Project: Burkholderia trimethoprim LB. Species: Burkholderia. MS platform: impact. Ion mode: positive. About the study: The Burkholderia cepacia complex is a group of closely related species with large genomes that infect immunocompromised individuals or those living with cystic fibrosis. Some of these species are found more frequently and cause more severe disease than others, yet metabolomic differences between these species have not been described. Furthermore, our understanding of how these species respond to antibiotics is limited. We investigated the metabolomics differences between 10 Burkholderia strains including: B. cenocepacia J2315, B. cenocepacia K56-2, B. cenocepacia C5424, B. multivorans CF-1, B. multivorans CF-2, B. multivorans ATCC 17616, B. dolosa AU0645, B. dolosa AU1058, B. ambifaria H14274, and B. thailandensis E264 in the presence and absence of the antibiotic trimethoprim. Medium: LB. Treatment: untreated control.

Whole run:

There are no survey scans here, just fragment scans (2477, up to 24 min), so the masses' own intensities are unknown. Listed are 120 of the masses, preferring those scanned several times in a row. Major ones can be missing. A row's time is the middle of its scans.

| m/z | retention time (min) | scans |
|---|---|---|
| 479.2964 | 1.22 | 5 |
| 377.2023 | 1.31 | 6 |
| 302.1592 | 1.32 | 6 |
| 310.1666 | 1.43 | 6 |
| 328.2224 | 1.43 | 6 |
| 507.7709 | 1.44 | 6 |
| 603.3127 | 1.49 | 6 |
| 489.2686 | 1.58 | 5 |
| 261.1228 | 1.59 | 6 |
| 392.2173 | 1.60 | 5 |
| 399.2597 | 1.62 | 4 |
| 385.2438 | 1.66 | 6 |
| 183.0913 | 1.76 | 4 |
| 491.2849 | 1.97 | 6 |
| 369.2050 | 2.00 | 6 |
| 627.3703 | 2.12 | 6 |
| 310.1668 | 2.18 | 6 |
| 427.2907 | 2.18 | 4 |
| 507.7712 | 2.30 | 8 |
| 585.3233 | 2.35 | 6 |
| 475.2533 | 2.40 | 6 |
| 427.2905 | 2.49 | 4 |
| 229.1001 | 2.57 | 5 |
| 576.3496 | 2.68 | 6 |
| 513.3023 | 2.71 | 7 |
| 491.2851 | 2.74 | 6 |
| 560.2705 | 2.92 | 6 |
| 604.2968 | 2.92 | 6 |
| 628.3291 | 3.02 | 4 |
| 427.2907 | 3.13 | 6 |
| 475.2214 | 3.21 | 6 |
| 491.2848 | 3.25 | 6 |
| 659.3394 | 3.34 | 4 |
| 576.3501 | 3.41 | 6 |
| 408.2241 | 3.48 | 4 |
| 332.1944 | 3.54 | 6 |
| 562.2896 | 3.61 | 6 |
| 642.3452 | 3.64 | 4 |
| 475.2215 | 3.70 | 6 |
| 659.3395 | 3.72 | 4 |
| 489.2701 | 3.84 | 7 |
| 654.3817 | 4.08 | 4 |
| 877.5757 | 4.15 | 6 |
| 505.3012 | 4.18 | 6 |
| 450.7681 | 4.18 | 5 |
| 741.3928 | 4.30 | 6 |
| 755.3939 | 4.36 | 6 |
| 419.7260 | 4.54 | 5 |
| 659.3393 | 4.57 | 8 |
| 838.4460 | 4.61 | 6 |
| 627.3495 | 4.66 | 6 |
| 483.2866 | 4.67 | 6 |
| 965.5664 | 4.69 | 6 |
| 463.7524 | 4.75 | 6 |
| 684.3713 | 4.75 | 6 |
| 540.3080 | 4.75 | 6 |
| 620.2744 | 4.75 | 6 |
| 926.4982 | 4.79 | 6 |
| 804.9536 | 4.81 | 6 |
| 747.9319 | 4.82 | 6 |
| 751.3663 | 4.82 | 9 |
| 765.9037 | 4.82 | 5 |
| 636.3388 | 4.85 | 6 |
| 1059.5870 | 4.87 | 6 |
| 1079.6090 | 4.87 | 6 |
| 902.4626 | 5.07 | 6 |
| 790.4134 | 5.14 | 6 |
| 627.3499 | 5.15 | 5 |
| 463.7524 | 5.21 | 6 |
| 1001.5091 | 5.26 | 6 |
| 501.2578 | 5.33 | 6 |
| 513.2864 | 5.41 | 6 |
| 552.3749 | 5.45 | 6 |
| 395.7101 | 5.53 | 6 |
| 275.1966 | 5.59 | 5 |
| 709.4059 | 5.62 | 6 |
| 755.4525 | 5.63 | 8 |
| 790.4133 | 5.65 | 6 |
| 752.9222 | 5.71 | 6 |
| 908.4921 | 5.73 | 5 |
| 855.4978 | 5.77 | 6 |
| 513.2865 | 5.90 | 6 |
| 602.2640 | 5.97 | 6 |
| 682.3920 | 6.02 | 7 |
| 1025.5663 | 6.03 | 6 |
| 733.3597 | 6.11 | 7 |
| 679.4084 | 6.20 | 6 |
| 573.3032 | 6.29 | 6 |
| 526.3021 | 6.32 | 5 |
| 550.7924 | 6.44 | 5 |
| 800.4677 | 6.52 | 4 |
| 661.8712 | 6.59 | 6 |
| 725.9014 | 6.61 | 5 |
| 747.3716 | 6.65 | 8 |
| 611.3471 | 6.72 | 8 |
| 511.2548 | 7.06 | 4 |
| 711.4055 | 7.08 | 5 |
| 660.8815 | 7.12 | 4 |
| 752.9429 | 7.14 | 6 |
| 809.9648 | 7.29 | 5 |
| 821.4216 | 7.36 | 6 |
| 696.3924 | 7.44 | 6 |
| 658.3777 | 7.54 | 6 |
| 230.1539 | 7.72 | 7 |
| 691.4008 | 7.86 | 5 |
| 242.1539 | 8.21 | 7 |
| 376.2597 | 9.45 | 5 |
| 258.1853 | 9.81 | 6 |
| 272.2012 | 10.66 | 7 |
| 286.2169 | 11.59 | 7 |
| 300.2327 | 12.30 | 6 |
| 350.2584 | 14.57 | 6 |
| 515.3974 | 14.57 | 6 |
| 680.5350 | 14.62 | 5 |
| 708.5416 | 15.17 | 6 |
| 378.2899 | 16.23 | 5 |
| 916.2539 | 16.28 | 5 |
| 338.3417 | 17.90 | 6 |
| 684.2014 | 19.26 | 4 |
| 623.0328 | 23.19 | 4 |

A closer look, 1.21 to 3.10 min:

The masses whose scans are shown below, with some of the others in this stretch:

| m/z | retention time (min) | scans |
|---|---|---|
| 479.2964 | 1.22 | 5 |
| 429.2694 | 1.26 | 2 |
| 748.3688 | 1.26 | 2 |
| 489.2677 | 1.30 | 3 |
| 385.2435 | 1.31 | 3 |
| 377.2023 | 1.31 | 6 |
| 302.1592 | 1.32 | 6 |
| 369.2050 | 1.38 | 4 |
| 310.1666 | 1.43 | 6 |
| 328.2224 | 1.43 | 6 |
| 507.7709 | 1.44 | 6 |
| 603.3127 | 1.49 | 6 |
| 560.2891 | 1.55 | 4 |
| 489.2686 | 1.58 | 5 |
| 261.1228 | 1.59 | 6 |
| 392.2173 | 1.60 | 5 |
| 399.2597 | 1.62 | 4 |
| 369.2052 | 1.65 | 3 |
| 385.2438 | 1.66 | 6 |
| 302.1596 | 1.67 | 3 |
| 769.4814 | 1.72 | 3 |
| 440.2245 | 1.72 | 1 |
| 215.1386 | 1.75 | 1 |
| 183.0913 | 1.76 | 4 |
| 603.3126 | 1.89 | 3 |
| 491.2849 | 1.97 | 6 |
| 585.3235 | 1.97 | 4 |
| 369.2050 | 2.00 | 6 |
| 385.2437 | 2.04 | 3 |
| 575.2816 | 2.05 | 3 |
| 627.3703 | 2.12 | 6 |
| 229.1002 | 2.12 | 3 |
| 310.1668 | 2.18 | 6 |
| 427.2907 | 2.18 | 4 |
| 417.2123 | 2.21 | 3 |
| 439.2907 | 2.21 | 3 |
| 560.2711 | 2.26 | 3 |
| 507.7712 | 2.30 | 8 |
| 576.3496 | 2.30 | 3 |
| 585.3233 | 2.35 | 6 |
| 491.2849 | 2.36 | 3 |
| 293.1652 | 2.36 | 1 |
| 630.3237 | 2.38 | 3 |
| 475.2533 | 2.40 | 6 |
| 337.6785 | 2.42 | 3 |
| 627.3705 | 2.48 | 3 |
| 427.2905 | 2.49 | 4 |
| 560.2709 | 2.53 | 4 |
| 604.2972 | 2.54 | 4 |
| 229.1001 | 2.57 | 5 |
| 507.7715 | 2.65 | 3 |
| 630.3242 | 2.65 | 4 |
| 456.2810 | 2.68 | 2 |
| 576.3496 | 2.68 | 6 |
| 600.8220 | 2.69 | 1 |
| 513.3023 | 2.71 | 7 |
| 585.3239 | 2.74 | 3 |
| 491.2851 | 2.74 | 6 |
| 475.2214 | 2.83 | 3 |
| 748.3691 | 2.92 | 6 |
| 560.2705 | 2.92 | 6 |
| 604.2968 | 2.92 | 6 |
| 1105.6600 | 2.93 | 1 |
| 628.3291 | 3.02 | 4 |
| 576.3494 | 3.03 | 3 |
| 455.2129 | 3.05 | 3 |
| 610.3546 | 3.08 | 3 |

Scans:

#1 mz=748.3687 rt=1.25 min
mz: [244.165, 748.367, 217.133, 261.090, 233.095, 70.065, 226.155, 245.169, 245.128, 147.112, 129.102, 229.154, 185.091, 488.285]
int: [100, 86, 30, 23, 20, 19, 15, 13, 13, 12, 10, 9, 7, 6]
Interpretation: Fragments: 244.165 C11H22N3O3+, 217.133 C13H17N2O+. [M+H]+ of C35H53N7O9S; probably CSCCC(NC(=O)C(N)CCC(=O)O)C(=O)N1CCCC1C(=O)NC(Cc1ccccc1)C(=O)N1CCCC1C(=O)NC(CCCCN)C(=O)O or a near isomer. Likely class: Polypeptides.

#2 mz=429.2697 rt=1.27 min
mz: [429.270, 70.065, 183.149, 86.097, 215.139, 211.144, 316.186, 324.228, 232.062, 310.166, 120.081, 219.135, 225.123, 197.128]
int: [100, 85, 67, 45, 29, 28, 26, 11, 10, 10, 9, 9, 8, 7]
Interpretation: C20H37N4O6+; most likely C20H36N4O6 as [M+H]+. No structure assigned. Likely class: Polypeptides. This scan alone may not settle the call.

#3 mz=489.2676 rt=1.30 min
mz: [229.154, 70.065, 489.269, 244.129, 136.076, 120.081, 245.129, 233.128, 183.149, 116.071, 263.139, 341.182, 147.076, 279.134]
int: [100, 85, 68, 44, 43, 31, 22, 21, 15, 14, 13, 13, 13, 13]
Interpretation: Assigned ions: 244.129 C10H18N3O4+, 229.154 C11H21N2O3+, 70.065 C4H8N+. [M+H]+ of C25H36N4O6; a weak lead is CC(C)CC(N)C(=O)N1CCCC1C(=O)NC(Cc1ccc(O)cc1)C(=O)N1CCCC1C(=O)O or something close to it. Likely class: Polypeptides.
Possible structures for C25H36N4O6 [M+H]+ (probability):
  CC(C)CC(N)C(=O)N1CCCC1C(=O)NC(Cc1ccc(O)cc1)C(=O)N1CCCC1C(=O)O: 11%
  not listed: 89%

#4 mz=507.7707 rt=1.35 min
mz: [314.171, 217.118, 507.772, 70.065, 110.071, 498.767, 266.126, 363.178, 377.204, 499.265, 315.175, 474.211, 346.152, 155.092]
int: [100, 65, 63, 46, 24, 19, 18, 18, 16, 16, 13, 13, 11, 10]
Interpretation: Fragments with one fitting formula: 155.092 C6H11N4O+, 110.071 C5H8N3+, 70.065 C4H8N+. Often a marker: 110.071 (histidine immonium), 70.065 (proline immonium); isomers are possible. Formula: undetermined. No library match.

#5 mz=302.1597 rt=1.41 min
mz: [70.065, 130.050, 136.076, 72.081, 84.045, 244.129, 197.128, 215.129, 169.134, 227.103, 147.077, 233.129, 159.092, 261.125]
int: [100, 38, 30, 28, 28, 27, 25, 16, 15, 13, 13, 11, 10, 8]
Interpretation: Fragments with one fitting formula: 130.050 C5H8NO3+, 84.045 C4H6NO+, 72.081 C4H10N+, 70.065 C4H8N+. Often a marker: 84.045 (glutamate or glutamine fragment), 70.065 (proline immonium); isomers are possible. Formula: undetermined. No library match.

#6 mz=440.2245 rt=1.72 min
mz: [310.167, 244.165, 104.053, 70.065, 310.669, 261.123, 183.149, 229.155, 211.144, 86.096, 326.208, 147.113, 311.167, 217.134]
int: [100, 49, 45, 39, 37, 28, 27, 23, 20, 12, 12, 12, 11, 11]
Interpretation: Fragments with one fitting formula: 147.113 C6H15N2O2+, 86.096 C5H12N+, 70.065 C4H8N+. Often a marker: 70.065 (proline immonium); isomers are possible. Formula: undetermined. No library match.

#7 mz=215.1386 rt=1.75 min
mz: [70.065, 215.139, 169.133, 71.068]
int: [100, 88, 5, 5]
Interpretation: C10H19N2O3+; most likely C10H18N2O3 as [M+H]+. No structure assigned. Likely class: Carboxylic acids and derivatives.
Possible structures for C10H18N2O3 [M+H]+ (probability):
  H-Pro-Val-OH, CC(C)C(NC(=O)C1CCCN1)C(=O)O: 41%
  not listed: 59%

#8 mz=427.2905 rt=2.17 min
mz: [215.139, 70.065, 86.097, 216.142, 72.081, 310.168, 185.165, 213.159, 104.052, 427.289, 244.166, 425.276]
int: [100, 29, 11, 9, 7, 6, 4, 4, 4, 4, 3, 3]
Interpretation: Fragment formulas: 215.139 C10H19N2O3+, 70.065 C4H8N+. C21H39N4O5+; most likely C21H38N4O5 as [M+H]+. No structure assigned. Likely class: Polypeptides.
Possible structures for C21H38N4O5 [M+H]+ (probability):
  CC(C)CC(NC(=O)C(N)C(C)C)C(=O)N1CCCC1C(=O)NC(C(=O)O)C(C)C: 15%
  CCC(C)C(NC(=O)C(N)C(C)C)C(=O)N1CCCC1C(=O)NC(C(=O)O)C(C)C (in silico): 7%
  not listed: 78%

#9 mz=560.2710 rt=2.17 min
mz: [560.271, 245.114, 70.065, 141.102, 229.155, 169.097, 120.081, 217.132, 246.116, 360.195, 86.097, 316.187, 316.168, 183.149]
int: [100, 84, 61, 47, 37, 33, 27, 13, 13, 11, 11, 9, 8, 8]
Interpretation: Peaks explained: 245.114 C10H17N2O5+, 229.155 C11H21N2O3+, 169.097 C8H13N2O2+, 141.102 C7H13N2O+, 120.081 C8H10N+, 70.065 C4H8N+. [M+H]+ of C27H37N5O8; probably CC(N)C(=O)N1CCCC1C(=O)NC(Cc1ccccc1)C(=O)N1CCCC1C(=O)NC(CCC(=O)O)C(=O)O or a near isomer.

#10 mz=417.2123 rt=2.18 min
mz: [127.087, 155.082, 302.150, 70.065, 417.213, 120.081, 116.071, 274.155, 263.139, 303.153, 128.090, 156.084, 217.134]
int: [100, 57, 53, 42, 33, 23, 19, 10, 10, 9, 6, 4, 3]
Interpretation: Fragments: 302.150 C16H20N3O3+, 155.082 C7H11N2O2+, 127.087 C6H11N2O+, 70.065 C4H8N+. C21H29N4O5+; most likely C21H28N4O5 as [M+H]+. No structure assigned. Likely class: Polypeptides.
Possible structures for C21H28N4O5 [M+H]+ (probability):
  NCC(=O)N1CCCC1C(=O)NC(Cc1ccccc1)C(=O)N1CCCC1C(=O)O (in silico): 21%
  not listed: 79%

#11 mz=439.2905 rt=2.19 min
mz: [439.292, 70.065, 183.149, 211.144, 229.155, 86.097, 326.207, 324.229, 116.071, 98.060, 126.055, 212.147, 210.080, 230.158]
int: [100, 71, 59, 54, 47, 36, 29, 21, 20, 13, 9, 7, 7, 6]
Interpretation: Fragments: 211.144 C11H19N2O2+, 70.065 C4H8N+. C22H39N4O5+; most likely C22H38N4O5 as [M+H]+. No structure assigned. Likely class: Polypeptides.
Possible structures for C22H38N4O5 [M+H]+ (probability):
  CC(C)CC(N)C(=O)N1CCCC1C(=O)NC(CC(C)C)C(=O)N1CCCC1C(=O)O (in silico): 7%
  CCC(C)C(N)C(=O)N1CCCC1C(=O)NC(CC(C)C)C(=O)N1CCCC1C(=O)O (in silico): 4%
  CCC(C)C(NC(=O)C1CCCN1C(=O)C(N)CC(C)C)C(=O)N1CCCC1C(=O)O (in silico): 3%
  not listed: 86%

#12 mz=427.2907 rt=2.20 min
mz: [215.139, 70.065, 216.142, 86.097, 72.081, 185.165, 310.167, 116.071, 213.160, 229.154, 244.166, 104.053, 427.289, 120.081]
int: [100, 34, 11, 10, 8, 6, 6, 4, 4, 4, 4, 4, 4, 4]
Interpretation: Assigned product ions: 215.139 C10H19N2O3+, 86.097 C5H12N+, 70.065 C4H8N+. C21H39N4O5+; most likely C21H38N4O5 as [M+H]+. No structure assigned. Likely class: Polypeptides.
Possible structures for C21H38N4O5 [M+H]+ (probability):
  CC(C)CC(NC(=O)C(N)C(C)C)C(=O)N1CCCC1C(=O)NC(C(=O)O)C(C)C: 15%
  CCC(C)C(NC(=O)C(N)C(C)C)C(=O)N1CCCC1C(=O)NC(C(=O)O)C(C)C (in silico): 7%
  not listed: 78%

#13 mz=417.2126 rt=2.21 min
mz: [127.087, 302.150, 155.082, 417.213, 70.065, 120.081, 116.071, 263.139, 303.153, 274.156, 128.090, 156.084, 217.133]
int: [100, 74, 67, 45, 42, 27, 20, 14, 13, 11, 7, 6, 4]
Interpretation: Fragment formulas: 302.150 C16H20N3O3+, 155.082 C7H11N2O2+, 127.087 C6H11N2O+, 70.065 C4H8N+. C21H29N4O5+; most likely C21H28N4O5 as [M+H]+. No structure assigned. Likely class: Polypeptides.
Possible structures for C21H28N4O5 [M+H]+ (probability):
  NCC(=O)N1CCCC1C(=O)NC(Cc1ccccc1)C(=O)N1CCCC1C(=O)O (in silico): 21%
  not listed: 79%

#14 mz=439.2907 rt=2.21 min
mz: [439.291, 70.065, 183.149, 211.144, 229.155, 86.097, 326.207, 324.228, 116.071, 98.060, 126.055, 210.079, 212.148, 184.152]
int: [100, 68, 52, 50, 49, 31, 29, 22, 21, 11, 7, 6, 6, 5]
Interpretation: Assigned product ions: 229.155 C11H21N2O3+, 211.144 C11H19N2O2+, 86.097 C5H12N+, 70.065 C4H8N+. C22H39N4O5+; most likely C22H38N4O5 as [M+H]+. No structure assigned. Likely class: Polypeptides.
Possible structures for C22H38N4O5 [M+H]+ (probability):
  CC(C)CC(N)C(=O)N1CCCC1C(=O)N1CCCC1C(=O)NC(CC(C)C)C(=O)O: 4%
  CCC(C)C(NC(=O)C1CCCN1C(=O)C1CCCN1C(=O)C(N)CC(C)C)C(=O)O (in silico): 4%
  CCC(C)C(N)C(=O)N1CCCC1C(=O)N1CCCC1C(=O)NC(C(=O)O)C(C)CC (in silico): 3%
  CCC(C)C(N)C(=O)N1CCCC1C(=O)N1CCCC1C(=O)NC(CC(C)C)C(=O)O (in silico): 3%
  not listed: 86%

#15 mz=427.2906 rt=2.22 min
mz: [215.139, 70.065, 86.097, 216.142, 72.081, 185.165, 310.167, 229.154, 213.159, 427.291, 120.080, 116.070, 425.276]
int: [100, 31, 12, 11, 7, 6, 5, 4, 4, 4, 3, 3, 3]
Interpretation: Peaks explained: 215.139 C10H19N2O3+, 86.097 C5H12N+, 70.065 C4H8N+. C21H39N4O5+; most likely C21H38N4O5 as [M+H]+. No structure assigned. Likely class: Polypeptides.
Possible structures for C21H38N4O5 [M+H]+ (probability):
  CC(C)CC(NC(=O)C(N)C(C)C)C(=O)N1CCCC1C(=O)NC(C(=O)O)C(C)C: 15%
  CCC(C)C(NC(=O)C(N)C(C)C)C(=O)N1CCCC1C(=O)NC(C(=O)O)C(C)C (in silico): 7%
  not listed: 78%

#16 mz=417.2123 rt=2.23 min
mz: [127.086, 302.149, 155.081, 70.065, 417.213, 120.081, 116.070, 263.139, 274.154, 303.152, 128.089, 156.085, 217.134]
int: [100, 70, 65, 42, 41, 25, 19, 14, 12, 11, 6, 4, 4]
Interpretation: Peaks explained: 302.149 C16H20N3O3+, 155.081 C7H11N2O2+, 127.086 C6H11N2O+, 120.081 C8H10N+, 116.070 C5H10NO2+, 70.065 C4H8N+. C21H29N4O5+; most likely C21H28N4O5 as [M+H]+. No structure assigned. Likely class: Polypeptides.
Possible structures for C21H28N4O5 [M+H]+ (probability):
  NCC(=O)N1CCCC1C(=O)NC(Cc1ccccc1)C(=O)N1CCCC1C(=O)O (in silico): 21%
  not listed: 79%

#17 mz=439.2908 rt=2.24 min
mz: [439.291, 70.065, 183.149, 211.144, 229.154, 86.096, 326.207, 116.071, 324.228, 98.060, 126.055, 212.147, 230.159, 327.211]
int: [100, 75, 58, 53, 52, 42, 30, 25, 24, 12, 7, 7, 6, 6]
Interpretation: Peaks explained: 211.144 C11H19N2O2+, 70.065 C4H8N+. C22H39N4O5+; most likely C22H38N4O5 as [M+H]+. No structure assigned. Likely class: Polypeptides.
Possible structures for C22H38N4O5 [M+H]+ (probability):
  CC(C)CC(N)C(=O)N1CCCC1C(=O)N1CCCC1C(=O)NC(CC(C)C)C(=O)O: 4%
  CCC(C)C(NC(=O)C1CCCN1C(=O)C1CCCN1C(=O)C(N)CC(C)C)C(=O)O (in silico): 4%
  CCC(C)C(N)C(=O)N1CCCC1C(=O)N1CCCC1C(=O)NC(C(=O)O)C(C)CC (in silico): 3%
  CCC(C)C(N)C(=O)N1CCCC1C(=O)N1CCCC1C(=O)NC(CC(C)C)C(=O)O (in silico): 3%
  not listed: 86%

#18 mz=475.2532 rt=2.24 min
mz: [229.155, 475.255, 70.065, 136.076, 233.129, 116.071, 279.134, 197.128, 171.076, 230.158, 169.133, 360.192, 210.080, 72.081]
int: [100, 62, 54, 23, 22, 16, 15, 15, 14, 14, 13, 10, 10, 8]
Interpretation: Peaks explained: 233.129 C13H17N2O2+, 229.155 C11H21N2O3+, 136.076 C8H10NO+, 70.065 C4H8N+. C24H35N4O6+; most likely C24H34N4O6 as [M+H]+. No structure assigned. Likely class: Polypeptides.
Possible structures for C24H34N4O6 [M+H]+ (probability):
  CC(C)C(N)C(=O)N1CCCC1C(=O)NC(Cc1ccc(O)cc1)C(=O)N1CCCC1C(=O)O (in silico): 19%
  not listed: 81%

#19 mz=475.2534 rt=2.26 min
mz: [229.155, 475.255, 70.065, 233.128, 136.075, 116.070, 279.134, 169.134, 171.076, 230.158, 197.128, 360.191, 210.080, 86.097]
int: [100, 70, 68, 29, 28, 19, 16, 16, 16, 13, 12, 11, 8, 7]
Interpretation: Fragments: 229.155 C11H21N2O3+, 70.065 C4H8N+. C24H35N4O6+; most likely C24H34N4O6 as [M+H]+. No structure assigned. Likely class: Polypeptides.
Possible structures for C24H34N4O6 [M+H]+ (probability):
  CC(C)C(N)C(=O)N1CCCC1C(=O)NC(Cc1ccc(O)cc1)C(=O)N1CCCC1C(=O)O (in silico): 19%
  not listed: 81%

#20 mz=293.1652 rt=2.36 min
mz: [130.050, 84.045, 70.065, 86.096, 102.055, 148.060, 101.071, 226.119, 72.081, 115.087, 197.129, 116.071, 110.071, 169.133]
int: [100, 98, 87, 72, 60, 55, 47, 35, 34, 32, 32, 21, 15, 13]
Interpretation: Fragments with one fitting formula: 130.050 C5H8NO3+, 102.055 C4H8NO2+, 86.096 C5H12N+, 84.045 C4H6NO+, 70.065 C4H8N+. Often a marker: 86.096 (leucine or isoleucine immonium), 84.045 (glutamate or glutamine fragment), 70.065 (proline immonium); isomers are possible. Formula: undetermined. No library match.

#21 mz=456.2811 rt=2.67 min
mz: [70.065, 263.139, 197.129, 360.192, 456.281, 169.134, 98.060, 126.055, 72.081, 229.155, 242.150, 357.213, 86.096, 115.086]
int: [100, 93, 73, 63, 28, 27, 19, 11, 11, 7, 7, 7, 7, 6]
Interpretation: Peaks explained: 263.139 C14H19N2O3+, 197.129 C10H17N2O2+, 70.065 C4H8N+. C21H38N5O6+; most likely C21H37N5O6 as [M+H]+. No structure assigned.

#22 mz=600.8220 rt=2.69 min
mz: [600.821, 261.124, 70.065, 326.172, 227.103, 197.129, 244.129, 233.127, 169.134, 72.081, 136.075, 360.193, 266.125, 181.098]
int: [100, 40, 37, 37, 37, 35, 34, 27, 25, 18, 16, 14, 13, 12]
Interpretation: Fragments with one fitting formula: 169.134 C9H17N2O+, 72.081 C4H10N+, 70.065 C4H8N+. Often a marker: 70.065 (proline immonium); isomers are possible. Formula: undetermined. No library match.

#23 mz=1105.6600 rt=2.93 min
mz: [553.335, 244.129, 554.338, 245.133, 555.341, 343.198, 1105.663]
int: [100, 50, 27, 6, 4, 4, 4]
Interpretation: The ion is C52H89N12O14+. Some main peaks are unassigned, so the spectrum may be mixed.

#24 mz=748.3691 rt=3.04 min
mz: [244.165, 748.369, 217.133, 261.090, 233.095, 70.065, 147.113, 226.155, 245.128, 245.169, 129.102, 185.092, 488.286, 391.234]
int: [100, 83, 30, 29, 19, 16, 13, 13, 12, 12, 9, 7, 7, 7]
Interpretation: Assigned product ions: 244.165 C11H22N3O3+, 217.133 C13H17N2O+. [M+H]+ of C35H53N7O9S; probably CSCCC(NC(=O)C(N)CCC(=O)O)C(=O)N1CCCC1C(=O)NC(Cc1ccccc1)C(=O)N1CCCC1C(=O)NC(CCCCN)C(=O)O or a near isomer. Likely class: Polypeptides.

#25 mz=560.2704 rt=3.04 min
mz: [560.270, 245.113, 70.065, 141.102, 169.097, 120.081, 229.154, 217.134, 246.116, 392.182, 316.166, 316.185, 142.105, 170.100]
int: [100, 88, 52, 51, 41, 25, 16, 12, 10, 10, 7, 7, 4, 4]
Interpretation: Assigned product ions: 245.113 C10H17N2O5+, 169.097 C8H13N2O2+, 141.102 C7H13N2O+, 70.065 C4H8N+. [M+H]+ of C27H37N5O8; probably CC(N)C(=O)N1CCCC1C(=O)NC(Cc1ccccc1)C(=O)N1CCCC1C(=O)NC(CCC(=O)O)C(=O)O or a near isomer. Likely class: Polypeptides.

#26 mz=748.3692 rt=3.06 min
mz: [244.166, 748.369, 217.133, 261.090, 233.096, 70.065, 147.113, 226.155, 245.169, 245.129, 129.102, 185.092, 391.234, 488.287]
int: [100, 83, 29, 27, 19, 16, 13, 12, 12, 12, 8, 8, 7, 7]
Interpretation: Assigned product ions: 245.129 C14H17N2O2+, 244.166 C11H22N3O3+, 226.155 C11H20N3O2+, 217.133 C13H17N2O+, 147.113 C6H15N2O2+, 70.065 C4H8N+. [M+H]+ of C35H53N7O9S; probably CSCCC(NC(=O)C(N)CCC(=O)O)C(=O)N1CCCC1C(=O)NC(Cc1ccccc1)C(=O)N1CCCC1C(=O)NC(CCCCN)C(=O)O or a near isomer. Likely class: Polypeptides.

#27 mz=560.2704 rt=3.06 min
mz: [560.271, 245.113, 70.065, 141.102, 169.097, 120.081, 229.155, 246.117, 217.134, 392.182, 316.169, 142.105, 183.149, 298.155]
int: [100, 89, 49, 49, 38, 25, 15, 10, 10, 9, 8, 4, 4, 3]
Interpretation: Assigned ions: 245.113 C10H17N2O5+, 229.155 C11H21N2O3+, 169.097 C8H13N2O2+, 141.102 C7H13N2O+, 120.081 C8H10N+, 70.065 C4H8N+. [M+H]+ of C27H37N5O8; probably CC(N)C(=O)N1CCCC1C(=O)NC(Cc1ccccc1)C(=O)N1CCCC1C(=O)NC(CCC(=O)O)C(=O)O or a near isomer. Likely class: Polypeptides.

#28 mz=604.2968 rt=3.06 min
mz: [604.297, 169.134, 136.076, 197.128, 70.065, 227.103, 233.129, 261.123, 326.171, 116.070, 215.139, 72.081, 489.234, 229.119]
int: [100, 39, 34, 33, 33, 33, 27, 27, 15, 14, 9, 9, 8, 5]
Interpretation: Fragment formulas: 233.129 C13H17N2O2+, 227.103 C10H15N2O4+, 197.128 C10H17N2O2+, 169.134 C9H17N2O+, 136.076 C8H10NO+, 70.065 C4H8N+. [M+H]+ of C29H41N5O9; probably beta-casochemotide-1, CC(C)C(NC(=O)C1CCCN1C(=O)C(N)Cc1ccc(O)cc1)C(=O)NC(CCC(=O)O)C(=O)N1CCCC1C(=O)O or a near isomer. Likely class: Polypeptides.

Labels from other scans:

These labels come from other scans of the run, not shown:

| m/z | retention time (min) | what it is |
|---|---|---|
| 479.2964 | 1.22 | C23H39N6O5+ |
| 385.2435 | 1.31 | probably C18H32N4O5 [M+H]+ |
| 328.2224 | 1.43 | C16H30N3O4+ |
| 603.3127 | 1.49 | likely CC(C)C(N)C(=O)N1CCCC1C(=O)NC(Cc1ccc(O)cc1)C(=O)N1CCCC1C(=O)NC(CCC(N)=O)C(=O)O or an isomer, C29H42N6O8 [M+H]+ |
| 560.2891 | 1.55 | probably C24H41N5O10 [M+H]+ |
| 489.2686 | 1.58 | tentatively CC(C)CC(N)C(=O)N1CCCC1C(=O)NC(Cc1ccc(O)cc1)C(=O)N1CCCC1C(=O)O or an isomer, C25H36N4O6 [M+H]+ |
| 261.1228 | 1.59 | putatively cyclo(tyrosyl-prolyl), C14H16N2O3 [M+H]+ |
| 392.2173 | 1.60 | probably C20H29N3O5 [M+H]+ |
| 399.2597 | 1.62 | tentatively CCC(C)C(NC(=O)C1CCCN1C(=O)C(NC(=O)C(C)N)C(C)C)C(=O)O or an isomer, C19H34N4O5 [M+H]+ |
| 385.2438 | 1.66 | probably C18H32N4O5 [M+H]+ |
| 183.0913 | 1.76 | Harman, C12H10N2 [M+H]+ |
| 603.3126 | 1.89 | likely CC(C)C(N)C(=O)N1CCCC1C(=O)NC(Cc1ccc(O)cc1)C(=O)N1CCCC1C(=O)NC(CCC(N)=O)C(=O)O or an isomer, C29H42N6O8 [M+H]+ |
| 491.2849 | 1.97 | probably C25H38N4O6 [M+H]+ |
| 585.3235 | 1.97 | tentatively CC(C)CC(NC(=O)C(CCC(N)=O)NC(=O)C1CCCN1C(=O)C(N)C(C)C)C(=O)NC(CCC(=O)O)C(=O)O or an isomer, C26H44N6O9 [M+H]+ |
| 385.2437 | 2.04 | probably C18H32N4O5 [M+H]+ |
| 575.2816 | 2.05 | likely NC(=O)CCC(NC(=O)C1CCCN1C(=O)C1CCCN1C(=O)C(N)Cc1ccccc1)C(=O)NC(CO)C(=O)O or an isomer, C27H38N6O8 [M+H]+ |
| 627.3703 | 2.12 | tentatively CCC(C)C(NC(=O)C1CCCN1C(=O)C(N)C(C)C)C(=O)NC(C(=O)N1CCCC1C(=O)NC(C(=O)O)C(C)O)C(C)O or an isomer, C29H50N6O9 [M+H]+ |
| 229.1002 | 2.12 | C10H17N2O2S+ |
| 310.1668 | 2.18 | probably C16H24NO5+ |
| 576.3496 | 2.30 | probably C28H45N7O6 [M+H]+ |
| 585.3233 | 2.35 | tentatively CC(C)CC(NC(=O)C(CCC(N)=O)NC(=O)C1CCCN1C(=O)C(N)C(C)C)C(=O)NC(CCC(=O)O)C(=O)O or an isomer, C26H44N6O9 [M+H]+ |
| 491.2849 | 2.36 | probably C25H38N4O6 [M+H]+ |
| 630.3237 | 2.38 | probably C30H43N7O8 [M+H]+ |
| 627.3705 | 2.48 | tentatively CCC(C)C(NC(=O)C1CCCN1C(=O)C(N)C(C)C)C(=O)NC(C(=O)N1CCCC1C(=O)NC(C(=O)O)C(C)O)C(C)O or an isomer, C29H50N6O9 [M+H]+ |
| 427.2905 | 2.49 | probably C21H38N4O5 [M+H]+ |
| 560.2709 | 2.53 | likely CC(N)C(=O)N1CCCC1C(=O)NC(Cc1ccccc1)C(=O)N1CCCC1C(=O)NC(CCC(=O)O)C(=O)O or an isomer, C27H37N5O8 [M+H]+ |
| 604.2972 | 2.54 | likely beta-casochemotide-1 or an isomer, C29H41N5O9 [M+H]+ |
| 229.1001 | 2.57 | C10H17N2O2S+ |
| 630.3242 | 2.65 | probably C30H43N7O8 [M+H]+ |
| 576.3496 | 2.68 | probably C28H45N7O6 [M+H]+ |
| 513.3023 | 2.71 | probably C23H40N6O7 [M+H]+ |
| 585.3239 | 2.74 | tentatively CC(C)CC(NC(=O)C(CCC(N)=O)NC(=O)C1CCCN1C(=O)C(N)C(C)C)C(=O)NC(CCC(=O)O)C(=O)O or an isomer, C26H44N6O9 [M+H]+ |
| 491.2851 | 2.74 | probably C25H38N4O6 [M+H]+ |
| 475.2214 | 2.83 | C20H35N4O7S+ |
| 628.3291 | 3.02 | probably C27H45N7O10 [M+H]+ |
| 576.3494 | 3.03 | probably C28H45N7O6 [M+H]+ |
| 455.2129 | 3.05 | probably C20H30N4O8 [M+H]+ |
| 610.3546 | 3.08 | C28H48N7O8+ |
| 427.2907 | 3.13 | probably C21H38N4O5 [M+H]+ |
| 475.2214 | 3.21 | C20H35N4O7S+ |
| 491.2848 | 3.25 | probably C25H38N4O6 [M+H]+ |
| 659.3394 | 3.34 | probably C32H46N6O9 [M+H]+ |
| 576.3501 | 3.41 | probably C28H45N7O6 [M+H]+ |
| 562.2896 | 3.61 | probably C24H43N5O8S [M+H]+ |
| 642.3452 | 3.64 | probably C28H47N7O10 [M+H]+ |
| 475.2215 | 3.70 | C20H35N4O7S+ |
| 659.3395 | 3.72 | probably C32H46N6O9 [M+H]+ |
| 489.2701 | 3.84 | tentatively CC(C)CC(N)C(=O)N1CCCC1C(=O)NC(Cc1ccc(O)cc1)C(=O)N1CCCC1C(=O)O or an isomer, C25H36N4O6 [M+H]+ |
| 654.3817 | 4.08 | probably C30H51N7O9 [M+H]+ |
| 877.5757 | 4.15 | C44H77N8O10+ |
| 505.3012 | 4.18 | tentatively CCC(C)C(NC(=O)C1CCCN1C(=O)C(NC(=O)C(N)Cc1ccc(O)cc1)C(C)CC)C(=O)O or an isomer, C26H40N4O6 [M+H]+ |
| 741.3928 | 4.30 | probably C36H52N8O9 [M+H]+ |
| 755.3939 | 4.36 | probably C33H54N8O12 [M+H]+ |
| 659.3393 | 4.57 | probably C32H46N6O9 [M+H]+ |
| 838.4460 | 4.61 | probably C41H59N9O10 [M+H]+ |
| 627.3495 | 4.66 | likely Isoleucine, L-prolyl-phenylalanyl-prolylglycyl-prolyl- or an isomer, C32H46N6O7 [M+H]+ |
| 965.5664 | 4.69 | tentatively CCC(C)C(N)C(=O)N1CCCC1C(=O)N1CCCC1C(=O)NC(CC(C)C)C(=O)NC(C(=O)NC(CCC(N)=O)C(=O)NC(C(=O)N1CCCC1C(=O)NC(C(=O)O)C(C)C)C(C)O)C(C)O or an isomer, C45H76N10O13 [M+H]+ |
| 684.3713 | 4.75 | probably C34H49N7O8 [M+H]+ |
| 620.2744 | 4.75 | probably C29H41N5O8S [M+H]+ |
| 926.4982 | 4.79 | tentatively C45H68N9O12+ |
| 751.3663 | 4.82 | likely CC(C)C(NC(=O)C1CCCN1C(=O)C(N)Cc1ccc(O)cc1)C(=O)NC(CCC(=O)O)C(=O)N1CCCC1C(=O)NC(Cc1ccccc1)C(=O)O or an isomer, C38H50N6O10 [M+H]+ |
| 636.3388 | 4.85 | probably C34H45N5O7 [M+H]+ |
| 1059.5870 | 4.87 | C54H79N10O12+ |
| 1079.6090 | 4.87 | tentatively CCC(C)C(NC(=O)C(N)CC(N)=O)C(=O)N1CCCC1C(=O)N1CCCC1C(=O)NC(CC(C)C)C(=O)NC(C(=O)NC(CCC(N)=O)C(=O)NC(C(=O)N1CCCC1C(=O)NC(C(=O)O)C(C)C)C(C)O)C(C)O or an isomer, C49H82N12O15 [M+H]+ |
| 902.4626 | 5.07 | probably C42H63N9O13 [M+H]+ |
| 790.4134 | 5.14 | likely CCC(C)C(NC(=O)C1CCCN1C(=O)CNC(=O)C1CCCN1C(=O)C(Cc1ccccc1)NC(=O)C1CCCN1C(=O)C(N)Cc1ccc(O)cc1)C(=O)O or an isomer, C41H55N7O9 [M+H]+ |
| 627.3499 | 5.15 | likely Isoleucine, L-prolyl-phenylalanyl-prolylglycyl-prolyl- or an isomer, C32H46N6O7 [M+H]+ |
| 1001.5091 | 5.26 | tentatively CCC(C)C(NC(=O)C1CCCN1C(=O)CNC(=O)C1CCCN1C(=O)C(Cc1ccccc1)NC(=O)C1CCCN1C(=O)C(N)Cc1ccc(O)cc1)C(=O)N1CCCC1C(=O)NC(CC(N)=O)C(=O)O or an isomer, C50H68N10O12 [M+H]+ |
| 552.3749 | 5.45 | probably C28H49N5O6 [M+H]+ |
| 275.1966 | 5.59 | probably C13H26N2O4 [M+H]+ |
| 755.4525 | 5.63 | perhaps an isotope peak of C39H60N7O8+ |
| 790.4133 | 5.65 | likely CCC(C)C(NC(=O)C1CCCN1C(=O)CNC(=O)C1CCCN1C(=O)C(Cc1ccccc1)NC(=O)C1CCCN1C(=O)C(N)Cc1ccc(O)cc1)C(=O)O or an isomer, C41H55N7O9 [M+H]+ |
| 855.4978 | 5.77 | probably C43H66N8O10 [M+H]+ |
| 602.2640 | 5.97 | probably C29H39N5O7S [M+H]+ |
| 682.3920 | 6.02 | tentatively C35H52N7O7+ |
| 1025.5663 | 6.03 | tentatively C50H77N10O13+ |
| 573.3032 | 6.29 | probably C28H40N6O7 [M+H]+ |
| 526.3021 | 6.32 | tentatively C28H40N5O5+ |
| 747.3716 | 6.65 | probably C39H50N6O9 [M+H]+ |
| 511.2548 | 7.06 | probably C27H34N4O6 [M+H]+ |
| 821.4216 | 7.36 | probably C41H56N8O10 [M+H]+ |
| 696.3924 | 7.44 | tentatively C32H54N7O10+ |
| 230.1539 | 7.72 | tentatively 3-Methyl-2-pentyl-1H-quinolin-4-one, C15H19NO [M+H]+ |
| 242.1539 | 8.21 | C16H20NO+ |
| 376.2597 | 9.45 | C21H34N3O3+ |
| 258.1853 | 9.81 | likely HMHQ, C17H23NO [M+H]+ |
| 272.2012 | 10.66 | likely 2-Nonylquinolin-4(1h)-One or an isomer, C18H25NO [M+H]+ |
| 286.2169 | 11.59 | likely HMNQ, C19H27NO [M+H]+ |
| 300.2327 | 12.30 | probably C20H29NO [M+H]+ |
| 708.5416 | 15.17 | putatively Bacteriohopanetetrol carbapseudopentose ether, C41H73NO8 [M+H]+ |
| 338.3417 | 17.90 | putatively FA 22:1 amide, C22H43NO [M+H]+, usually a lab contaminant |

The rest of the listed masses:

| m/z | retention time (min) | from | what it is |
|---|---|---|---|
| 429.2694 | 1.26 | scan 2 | probably C20H36N4O6 [M+H]+ |
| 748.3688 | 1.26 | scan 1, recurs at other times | likely CSCCC(NC(=O)C(N)CCC(=O)O)C(=O)N1CCCC1C(=O)NC(Cc1ccccc1)C(=O)N1CCCC1C(=O)NC(CCCCN)C(=O)O or an isomer, C35H53N7O9S [M+H]+ (perhaps background, or a peak's tail) |
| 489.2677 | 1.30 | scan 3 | tentatively CC(C)CC(N)C(=O)N1CCCC1C(=O)NC(Cc1ccc(O)cc1)C(=O)N1CCCC1C(=O)O or an isomer, C25H36N4O6 [M+H]+ |
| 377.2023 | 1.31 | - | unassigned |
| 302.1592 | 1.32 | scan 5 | unassigned |
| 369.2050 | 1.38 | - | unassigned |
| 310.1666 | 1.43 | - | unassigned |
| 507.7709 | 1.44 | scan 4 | unassigned |
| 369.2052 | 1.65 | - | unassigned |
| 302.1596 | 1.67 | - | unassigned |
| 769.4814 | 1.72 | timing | probably [2M+H]+ of the molecule that gives 385.2438 (C18H32N4O5) |
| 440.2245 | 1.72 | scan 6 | unassigned |
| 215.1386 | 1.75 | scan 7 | probably C10H18N2O3 [M+H]+ |
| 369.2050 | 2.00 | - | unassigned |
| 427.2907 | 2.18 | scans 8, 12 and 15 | probably C21H38N4O5 [M+H]+ |
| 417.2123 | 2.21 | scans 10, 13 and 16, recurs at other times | probably C21H28N4O5 [M+H]+ (perhaps background, or a peak's tail) |
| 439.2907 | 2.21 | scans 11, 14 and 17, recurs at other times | probably C22H38N4O5 [M+H]+ (perhaps background, or a peak's tail) |
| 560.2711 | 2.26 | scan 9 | likely CC(N)C(=O)N1CCCC1C(=O)NC(Cc1ccccc1)C(=O)N1CCCC1C(=O)NC(CCC(=O)O)C(=O)O or an isomer, C27H37N5O8 [M+H]+ |
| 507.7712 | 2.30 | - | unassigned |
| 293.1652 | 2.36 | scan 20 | unassigned |
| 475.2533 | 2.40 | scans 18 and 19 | probably C24H34N4O6 [M+H]+ |
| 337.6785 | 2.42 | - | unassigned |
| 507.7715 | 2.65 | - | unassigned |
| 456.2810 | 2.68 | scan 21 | probably C21H37N5O6 [M+H]+ |
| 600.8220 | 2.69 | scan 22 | unassigned |
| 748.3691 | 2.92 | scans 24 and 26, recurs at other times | likely CSCCC(NC(=O)C(N)CCC(=O)O)C(=O)N1CCCC1C(=O)NC(Cc1ccccc1)C(=O)N1CCCC1C(=O)NC(CCCCN)C(=O)O or an isomer, C35H53N7O9S [M+H]+ (perhaps background, or a peak's tail) |
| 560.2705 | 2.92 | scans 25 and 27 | likely CC(N)C(=O)N1CCCC1C(=O)NC(Cc1ccccc1)C(=O)N1CCCC1C(=O)NC(CCC(=O)O)C(=O)O or an isomer, C27H37N5O8 [M+H]+ |
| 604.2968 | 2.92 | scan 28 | likely beta-casochemotide-1 or an isomer, C29H41N5O9 [M+H]+ |
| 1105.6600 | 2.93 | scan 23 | probably C52H89N12O14+ (the spectrum may be mixed) |
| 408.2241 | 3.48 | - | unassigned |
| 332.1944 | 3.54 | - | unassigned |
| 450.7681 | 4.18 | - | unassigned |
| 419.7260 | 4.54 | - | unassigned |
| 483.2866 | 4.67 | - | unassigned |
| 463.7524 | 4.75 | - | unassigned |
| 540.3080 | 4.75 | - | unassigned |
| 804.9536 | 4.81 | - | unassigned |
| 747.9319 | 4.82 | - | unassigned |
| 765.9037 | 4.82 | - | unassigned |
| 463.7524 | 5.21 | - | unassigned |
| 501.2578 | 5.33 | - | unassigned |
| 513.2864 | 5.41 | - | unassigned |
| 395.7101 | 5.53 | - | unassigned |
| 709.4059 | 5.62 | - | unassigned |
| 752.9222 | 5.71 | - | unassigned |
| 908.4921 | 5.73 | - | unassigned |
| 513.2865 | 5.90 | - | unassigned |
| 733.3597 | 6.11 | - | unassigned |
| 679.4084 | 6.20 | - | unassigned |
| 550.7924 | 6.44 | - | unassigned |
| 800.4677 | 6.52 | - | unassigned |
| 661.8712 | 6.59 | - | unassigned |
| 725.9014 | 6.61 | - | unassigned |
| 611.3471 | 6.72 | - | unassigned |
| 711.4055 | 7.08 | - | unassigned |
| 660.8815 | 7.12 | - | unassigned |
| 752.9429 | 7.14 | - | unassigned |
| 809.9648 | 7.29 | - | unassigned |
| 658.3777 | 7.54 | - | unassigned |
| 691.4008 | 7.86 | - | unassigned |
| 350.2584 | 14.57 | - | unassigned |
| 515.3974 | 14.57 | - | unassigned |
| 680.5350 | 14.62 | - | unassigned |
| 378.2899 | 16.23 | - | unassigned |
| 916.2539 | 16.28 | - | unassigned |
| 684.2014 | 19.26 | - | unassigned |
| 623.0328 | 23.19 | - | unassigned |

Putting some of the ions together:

- At 1.66 min, 2 masses probably come from one molecule, C18H32N4O5: 385.2438 [M+H]+ and 769.4814 [2M+H]+.